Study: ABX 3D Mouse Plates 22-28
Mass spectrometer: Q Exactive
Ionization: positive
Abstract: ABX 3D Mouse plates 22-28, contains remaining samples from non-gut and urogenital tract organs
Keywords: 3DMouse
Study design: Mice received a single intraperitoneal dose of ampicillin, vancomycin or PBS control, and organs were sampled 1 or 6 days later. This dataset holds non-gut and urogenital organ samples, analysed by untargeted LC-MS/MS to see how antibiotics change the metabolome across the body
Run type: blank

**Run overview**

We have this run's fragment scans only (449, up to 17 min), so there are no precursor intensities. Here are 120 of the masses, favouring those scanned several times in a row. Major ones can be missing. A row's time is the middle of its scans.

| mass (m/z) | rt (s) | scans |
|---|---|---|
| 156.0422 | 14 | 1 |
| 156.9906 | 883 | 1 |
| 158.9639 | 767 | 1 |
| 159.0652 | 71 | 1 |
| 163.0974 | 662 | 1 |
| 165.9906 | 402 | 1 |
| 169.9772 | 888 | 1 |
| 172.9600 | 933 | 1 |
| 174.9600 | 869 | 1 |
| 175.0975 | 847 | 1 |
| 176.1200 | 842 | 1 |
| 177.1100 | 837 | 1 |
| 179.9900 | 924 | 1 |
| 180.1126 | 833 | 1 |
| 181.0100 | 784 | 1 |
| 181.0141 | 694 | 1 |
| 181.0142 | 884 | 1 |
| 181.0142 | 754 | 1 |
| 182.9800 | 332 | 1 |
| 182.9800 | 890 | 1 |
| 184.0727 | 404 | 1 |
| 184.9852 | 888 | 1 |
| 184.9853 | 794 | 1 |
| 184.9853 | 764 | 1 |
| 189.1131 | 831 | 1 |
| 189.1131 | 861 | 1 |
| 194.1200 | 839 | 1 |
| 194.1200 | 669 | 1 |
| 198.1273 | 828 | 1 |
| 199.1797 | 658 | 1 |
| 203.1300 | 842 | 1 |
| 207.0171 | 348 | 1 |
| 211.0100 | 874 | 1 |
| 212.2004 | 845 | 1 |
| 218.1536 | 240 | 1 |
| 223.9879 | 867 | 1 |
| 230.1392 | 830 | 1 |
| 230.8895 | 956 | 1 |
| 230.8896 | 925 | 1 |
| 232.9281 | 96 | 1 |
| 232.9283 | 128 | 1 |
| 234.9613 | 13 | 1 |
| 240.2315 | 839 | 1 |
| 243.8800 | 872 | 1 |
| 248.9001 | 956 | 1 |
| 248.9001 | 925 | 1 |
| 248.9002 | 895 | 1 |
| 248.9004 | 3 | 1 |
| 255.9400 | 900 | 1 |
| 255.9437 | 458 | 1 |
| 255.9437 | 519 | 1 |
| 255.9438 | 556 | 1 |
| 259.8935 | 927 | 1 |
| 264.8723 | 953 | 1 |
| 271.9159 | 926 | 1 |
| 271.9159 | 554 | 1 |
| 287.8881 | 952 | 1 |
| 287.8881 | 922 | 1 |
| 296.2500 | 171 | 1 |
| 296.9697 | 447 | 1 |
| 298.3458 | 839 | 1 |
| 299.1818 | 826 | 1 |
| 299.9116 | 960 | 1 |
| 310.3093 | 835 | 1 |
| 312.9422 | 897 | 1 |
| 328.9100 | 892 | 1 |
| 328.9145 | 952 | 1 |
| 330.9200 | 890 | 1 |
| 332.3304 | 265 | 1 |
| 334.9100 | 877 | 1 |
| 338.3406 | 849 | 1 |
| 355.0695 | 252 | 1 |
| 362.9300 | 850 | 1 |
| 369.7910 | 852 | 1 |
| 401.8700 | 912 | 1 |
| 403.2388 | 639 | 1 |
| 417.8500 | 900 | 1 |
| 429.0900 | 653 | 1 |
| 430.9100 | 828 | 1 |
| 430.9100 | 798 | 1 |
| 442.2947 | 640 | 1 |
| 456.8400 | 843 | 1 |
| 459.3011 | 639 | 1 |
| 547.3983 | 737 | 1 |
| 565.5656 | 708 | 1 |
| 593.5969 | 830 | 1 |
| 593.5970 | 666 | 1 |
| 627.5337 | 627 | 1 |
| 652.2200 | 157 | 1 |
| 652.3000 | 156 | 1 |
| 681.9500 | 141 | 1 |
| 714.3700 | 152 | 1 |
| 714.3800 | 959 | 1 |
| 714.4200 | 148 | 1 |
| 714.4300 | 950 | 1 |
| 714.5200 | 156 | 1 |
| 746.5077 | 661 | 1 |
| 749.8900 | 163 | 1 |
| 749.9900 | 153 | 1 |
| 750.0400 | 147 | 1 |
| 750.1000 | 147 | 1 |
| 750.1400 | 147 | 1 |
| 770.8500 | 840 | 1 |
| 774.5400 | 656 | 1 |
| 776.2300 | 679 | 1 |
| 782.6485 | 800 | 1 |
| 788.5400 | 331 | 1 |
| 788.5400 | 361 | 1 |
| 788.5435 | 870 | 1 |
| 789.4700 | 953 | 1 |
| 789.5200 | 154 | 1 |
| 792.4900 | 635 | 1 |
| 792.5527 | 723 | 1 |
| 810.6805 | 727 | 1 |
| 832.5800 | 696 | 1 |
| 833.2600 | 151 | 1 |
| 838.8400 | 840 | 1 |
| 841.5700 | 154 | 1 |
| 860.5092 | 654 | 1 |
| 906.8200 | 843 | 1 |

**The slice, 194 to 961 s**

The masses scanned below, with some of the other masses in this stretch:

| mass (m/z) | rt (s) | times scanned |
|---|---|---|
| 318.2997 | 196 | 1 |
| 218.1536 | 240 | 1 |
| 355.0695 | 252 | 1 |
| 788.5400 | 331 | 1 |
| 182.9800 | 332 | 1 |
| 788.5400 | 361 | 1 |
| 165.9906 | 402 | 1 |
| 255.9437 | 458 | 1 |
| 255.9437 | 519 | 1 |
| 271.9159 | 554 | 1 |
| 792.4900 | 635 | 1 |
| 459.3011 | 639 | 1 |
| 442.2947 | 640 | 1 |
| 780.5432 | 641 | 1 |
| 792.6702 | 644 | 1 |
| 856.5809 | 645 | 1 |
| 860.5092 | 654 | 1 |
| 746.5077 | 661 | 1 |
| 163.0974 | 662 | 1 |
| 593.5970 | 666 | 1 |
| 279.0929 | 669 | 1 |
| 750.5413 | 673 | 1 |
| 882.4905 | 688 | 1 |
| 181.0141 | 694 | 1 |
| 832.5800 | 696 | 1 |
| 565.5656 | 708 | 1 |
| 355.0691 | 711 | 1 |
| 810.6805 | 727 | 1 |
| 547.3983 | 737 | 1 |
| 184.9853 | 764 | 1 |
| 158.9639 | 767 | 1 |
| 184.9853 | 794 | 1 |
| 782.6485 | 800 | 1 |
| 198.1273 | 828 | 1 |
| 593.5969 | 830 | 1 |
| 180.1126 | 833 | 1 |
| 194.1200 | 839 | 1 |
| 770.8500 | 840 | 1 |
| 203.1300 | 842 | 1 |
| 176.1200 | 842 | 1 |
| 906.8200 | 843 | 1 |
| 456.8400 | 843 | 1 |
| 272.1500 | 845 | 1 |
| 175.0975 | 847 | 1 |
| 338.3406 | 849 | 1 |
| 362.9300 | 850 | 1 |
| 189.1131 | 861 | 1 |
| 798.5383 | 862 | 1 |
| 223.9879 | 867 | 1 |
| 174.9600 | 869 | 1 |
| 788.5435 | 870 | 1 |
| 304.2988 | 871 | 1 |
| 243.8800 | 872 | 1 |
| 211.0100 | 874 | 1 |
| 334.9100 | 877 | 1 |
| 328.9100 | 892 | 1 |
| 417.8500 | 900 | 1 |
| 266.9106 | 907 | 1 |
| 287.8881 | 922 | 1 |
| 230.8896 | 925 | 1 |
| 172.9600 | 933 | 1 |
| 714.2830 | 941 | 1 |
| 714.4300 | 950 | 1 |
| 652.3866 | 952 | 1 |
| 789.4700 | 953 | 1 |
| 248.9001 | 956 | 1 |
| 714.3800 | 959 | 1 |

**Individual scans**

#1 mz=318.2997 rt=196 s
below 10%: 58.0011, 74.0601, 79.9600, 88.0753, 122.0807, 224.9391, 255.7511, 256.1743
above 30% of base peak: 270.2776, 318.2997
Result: Ion formula C18H40NO3+; adduct and structure open.
Chance of each structure for C18H39NO3 [M+H]+:
0.13 N,N-bis(2-hydroxyethyl)tetradecan-1-amine oxide, CCCCCCCCCCCCCC[N+]([O-])(CCO)CCO
0.87 not listed
Peaks:
74.0601 C3H8NO+
88.0753 C4H10NO+
122.0807 C4H12NO3+
270.2776 C17H36NO+
318.2997 precursor

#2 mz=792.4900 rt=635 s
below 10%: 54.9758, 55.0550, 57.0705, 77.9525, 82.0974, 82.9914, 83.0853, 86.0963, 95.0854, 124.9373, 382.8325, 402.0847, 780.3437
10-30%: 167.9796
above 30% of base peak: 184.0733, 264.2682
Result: Fragments with one fitting formula: 86.0963 C5H12N+, 83.0853 C6H11+, 57.0705 C4H9+, 55.0550 C4H7+.

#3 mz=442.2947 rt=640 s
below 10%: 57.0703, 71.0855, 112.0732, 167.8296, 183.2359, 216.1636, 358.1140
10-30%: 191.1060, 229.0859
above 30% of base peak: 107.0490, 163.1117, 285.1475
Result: Likely formula C27H36O4 ([M+NH4]+, ion C27H40NO4+).
Peaks:
57.0703 C4H9+
71.0855 C5H11+
107.0490 C7H7O+
163.1117 C11H15O+
191.1060 C12H15O2+
229.0859 C14H13O3+
285.1475 C18H21O3+

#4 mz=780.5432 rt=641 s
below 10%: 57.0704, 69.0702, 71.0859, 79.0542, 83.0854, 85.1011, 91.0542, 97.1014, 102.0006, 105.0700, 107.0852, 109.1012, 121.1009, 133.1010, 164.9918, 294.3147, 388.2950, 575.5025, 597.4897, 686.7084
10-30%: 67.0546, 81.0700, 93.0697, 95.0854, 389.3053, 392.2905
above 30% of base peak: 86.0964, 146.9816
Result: Likely formula C42H80NO8P ([M+Na]+, ion C42H80NNaO8P+). Class: Glycerophospholipids.
Peaks:
57.0704 C4H9+
67.0546 C5H7+
69.0702 C5H9+
71.0859 C5H11+
79.0542 C6H7+
81.0700 C6H9+
83.0854 C6H11+
85.1011 C6H13+
86.0964 C5H12N+
91.0542 C7H7+
93.0697 C7H9+
95.0854 C7H11+
109.1012 C8H13+
121.1009 C9H13+
133.1010 C10H13+
146.9816 C2H5NaO4P+
294.3147 C20H40N+
389.3053 C25H41O3+
597.4897 C39H65O4+

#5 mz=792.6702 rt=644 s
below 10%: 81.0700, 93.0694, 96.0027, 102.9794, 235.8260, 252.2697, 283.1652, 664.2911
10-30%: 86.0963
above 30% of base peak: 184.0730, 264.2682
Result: Fragments with one fitting formula: 93.0694 C7H9+, 86.0963 C5H12N+, 81.0700 C6H9+.

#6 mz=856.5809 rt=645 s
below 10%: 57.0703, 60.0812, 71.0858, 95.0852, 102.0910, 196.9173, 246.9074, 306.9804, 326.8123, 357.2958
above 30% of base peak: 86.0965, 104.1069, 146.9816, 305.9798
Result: Ion formula probably C48H84NNaO8P+. This ion alone may not settle the call.
Peaks:
57.0703 C4H9+
60.0812 C3H10N+
86.0965 C5H12N+
95.0852 C7H11+
102.0910 C5H12NO+
104.1069 C5H14NO+
146.9816 C2H5NaO4P+

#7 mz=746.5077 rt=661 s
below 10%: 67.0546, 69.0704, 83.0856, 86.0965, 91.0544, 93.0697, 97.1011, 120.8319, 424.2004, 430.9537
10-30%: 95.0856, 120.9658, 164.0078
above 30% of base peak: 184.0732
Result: Ion formula probably C41H74NNaO7P+. This ion alone may not settle the call.
Peaks:
67.0546 C5H7+
69.0704 C5H9+
83.0856 C6H11+
86.0965 C5H12N+
91.0544 C7H7+
93.0697 C7H9+
95.0856 C7H11+
97.1011 C7H13+
164.0078 C2H8NNaO4P+

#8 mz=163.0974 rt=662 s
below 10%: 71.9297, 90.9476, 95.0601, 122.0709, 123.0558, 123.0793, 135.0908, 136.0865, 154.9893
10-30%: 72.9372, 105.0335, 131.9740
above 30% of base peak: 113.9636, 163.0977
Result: Ion formula probably C8H11N4+. This spectrum alone may not be enough to confirm it. Much of the strong signal is not assigned to this ion.

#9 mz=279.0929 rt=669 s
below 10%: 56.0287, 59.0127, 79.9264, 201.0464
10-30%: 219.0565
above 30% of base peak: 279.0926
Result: Losses from the precursor: C6H6 to 201.0464. Fragments with one fitting formula: 59.0127 C2H3O2+.

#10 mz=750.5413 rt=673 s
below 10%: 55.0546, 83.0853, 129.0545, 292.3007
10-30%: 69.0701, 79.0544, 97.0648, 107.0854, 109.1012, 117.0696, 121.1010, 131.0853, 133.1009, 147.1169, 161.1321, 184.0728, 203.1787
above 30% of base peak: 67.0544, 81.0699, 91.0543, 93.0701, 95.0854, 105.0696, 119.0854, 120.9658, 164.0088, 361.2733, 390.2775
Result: Lipid PE O-36:3 (C41H78NO7P, [M+Na]+); chains and positions are not fixed. This ion alone may not settle the call.
Peaks:
55.0546 C4H7+
67.0544 C5H7+
69.0701 C5H9+
79.0544 C6H7+
81.0699 C6H9+
83.0853 C6H11+
91.0543 C7H7+
93.0701 C7H9+
95.0854 C7H11+
97.0648 C6H9O+
105.0696 C8H9+
107.0854 C8H11+
109.1012 C8H13+
117.0696 C9H9+
119.0854 C9H11+
121.1010 C9H13+
129.0545 C6H9O3+
131.0853 C10H11+
133.1009 C10H13+
147.1169 C11H15+
161.1321 C12H17+
164.0088 C2H8NNaO4P+
203.1787 C15H23+
292.3007 C20H38N+

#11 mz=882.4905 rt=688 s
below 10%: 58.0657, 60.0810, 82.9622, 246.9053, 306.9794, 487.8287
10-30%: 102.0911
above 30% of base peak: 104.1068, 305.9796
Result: Fragments with one fitting formula: 104.1068 C5H14NO+, 60.0810 C3H10N+.

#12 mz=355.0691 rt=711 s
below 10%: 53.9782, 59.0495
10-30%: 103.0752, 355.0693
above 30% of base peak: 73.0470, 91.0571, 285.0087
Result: Reads as siloxane background ion.

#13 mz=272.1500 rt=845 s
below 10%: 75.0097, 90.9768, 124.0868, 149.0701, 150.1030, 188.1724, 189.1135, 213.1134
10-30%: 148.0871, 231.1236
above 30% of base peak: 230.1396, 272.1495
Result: C14H18N5O+ fits the precursor's mass; [M+H]+ of C14H17N5O. Structure not assigned.
Peaks:
124.0868 C6H10N3+
148.0871 C8H10N3+
149.0701 C8H9N2O+
150.1030 C8H12N3+
189.1135 C10H13N4+
213.1134 C12H13N4+
230.1396 C12H16N5+
231.1236 C12H15N4O+
272.1495 precursor

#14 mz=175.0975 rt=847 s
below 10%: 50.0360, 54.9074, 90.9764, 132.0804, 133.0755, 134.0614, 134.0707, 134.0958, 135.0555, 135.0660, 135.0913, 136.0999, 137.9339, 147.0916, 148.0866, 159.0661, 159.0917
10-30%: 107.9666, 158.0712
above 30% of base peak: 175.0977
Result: Ion formula C9H11N4+; adduct and structure open.
Peaks:
133.0755 C8H9N2+
134.0707 C7H8N3+
135.0660 C6H7N4+
135.0913 C8H11N2+
148.0866 C8H10N3+
158.0712 C9H8N3+
159.0661 C8H7N4+
175.0977 precursor

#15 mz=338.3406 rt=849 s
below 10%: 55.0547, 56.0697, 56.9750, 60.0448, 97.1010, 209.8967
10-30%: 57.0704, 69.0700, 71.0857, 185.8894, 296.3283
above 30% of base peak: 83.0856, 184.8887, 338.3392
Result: Ion formula C22H44NO+; adduct and structure open.

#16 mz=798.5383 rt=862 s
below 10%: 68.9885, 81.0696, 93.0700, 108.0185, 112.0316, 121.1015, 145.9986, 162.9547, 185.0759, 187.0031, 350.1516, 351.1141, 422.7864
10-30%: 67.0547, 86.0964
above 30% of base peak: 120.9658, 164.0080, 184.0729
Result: Ion formula C45H78NNaO7P+; adduct and structure open. Class: Glycerophospholipids. This ion alone may not settle the call.
Peaks:
67.0547 C5H7+
81.0696 C6H9+
86.0964 C5H12N+
93.0700 C7H9+
121.1015 C9H13+
145.9986 C2H6NNaO3P+
164.0080 C2H8NNaO4P+

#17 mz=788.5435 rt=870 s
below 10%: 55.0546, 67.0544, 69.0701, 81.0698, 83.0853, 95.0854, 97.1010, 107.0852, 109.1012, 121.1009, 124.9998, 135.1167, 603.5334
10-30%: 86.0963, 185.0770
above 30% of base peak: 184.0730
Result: Probably PS 36:2, C42H78NO10P, as [M+H]+.
Peaks:
67.0544 C5H7+
69.0701 C5H9+
81.0698 C6H9+
83.0853 C6H11+
86.0963 C5H12N+
95.0854 C7H11+
121.1009 C9H13+
124.9998 C2H6O4P+
184.0730 C5H15NO4P+
603.5334 C39H71O4+

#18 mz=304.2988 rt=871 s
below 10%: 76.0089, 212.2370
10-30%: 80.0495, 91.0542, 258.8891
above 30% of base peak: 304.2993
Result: Ion formula C21H38N+; adduct and structure open. Class: Benzene and substituted derivatives.
Peaks:
80.0495 C5H6N+
91.0542 C7H7+
212.2370 C14H30N+
304.2993 precursor

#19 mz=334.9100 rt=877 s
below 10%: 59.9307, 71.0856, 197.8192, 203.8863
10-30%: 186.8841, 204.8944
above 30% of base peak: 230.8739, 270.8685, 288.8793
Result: Reads as inorganic or metal-containing ion.

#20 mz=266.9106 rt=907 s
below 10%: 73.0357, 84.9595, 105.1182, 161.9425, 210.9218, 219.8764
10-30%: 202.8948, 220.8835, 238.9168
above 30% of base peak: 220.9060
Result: Losses from the precursor: CO to 238.9168, CH2O2 to 220.9060, CH2O2 + H2O to 202.8948.

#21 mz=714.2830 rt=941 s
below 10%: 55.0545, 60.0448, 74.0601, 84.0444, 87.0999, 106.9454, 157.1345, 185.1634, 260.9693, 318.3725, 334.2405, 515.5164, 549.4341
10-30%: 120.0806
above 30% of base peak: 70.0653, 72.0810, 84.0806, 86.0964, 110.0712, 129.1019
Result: Fragments with one fitting formula: 120.0806 C8H10N+, 86.0964 C5H12N+, 84.0806 C5H10N+, 84.0444 C4H6NO+, 74.0601 C3H8NO+, 72.0810 C4H10N+, 70.0653 C4H8N+, 60.0448 C2H6NO+, 55.0545 C4H7+.

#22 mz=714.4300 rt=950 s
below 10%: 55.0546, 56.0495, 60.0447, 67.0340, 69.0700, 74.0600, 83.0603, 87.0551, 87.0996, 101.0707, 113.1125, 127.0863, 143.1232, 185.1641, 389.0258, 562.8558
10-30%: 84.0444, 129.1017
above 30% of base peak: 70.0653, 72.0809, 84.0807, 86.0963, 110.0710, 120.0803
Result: Fragments with one fitting formula: 120.0803 C8H10N+, 86.0963 C5H12N+, 84.0807 C5H10N+, 84.0444 C4H6NO+, 74.0600 C3H8NO+, 72.0809 C4H10N+, 70.0653 C4H8N+, 60.0447 C2H6NO+, 55.0546 C4H7+.

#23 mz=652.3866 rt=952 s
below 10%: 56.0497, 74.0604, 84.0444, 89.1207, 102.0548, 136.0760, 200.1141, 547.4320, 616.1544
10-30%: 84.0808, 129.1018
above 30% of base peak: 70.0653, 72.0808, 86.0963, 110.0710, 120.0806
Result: Fragments with one fitting formula: 136.0760 C8H10NO+, 120.0806 C8H10N+, 102.0548 C4H8NO2+, 86.0963 C5H12N+, 84.0808 C5H10N+, 84.0444 C4H6NO+, 74.0604 C3H8NO+, 72.0808 C4H10N+, 70.0653 C4H8N+, 56.0497 C3H6N+.

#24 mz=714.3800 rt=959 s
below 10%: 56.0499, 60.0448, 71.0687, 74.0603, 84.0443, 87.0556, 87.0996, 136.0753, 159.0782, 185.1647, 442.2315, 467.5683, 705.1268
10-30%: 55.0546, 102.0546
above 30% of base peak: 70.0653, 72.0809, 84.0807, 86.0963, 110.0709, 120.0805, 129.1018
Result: Fragments with one fitting formula: 120.0805 C8H10N+, 110.0709 C5H8N3+, 102.0546 C4H8NO2+, 86.0963 C5H12N+, 84.0807 C5H10N+, 84.0443 C4H6NO+, 72.0809 C4H10N+, 70.0653 C4H8N+, 55.0546 C4H7+.

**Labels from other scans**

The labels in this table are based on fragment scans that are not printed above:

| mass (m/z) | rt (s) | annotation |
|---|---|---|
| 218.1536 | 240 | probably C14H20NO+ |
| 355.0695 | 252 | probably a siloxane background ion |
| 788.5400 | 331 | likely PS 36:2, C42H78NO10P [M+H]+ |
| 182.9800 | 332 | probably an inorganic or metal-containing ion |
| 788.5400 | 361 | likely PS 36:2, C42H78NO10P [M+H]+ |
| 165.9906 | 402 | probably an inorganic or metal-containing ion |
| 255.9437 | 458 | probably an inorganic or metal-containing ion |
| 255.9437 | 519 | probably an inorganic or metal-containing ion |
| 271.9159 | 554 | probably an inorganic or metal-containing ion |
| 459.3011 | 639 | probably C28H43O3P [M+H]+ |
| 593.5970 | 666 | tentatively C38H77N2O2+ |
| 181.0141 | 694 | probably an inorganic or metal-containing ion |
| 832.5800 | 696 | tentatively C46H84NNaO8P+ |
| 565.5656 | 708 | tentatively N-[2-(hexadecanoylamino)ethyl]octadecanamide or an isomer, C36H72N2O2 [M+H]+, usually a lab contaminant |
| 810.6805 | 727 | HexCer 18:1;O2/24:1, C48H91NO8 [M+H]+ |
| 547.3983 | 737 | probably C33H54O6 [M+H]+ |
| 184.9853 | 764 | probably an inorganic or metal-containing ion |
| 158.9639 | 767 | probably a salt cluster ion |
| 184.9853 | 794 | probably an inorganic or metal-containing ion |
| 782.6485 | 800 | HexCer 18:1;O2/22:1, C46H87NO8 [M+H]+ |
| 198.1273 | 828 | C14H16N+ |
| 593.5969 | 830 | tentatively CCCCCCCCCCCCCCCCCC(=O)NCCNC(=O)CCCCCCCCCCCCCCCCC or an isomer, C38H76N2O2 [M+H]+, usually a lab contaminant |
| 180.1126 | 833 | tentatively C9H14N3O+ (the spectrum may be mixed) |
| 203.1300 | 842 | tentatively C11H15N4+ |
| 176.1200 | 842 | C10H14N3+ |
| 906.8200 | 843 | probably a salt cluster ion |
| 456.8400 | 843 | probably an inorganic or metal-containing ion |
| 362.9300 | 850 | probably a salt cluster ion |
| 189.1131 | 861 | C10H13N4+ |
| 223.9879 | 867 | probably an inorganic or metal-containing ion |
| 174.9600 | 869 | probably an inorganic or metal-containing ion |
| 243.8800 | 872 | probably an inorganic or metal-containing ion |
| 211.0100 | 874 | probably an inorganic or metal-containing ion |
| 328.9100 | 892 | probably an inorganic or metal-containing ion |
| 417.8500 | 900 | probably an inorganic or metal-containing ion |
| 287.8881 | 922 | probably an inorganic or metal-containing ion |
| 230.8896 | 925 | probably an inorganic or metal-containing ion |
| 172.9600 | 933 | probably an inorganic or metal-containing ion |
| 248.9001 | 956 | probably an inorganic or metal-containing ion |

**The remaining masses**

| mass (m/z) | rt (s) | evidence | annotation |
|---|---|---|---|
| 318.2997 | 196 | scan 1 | C18H40NO3+ |
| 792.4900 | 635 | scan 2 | unlabelled |
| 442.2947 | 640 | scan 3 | probably C27H36O4 [M+NH4]+ |
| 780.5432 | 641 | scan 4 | probably C42H80NO8P [M+Na]+ |
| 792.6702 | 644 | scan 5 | unlabelled |
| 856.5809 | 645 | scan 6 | tentatively C48H84NNaO8P+ |
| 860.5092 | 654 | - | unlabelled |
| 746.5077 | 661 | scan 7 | tentatively C41H74NNaO7P+ |
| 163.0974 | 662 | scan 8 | tentatively C8H11N4+ (the spectrum may be mixed) |
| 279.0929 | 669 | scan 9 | unlabelled |
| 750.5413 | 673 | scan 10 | likely PE O-36:3, C41H78NO7P [M+Na]+ |
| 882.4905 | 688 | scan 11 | unlabelled |
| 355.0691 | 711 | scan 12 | probably a siloxane background ion |
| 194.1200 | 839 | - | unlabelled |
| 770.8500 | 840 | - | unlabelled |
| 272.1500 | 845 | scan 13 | probably C14H17N5O [M+H]+ |
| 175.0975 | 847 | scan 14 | C9H11N4+ |
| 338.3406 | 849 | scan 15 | probably C22H44NO+ |
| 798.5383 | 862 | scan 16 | probably C45H78NNaO7P+ |
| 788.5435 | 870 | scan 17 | likely PS 36:2, C42H78NO10P [M+H]+ |
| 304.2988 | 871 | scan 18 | C21H38N+ |
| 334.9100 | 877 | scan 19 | probably an inorganic or metal-containing ion |
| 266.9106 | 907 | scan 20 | unlabelled |
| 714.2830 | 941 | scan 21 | unlabelled |
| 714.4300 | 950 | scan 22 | unlabelled |
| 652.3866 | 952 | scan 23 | unlabelled |
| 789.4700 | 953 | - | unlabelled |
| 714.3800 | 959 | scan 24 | unlabelled |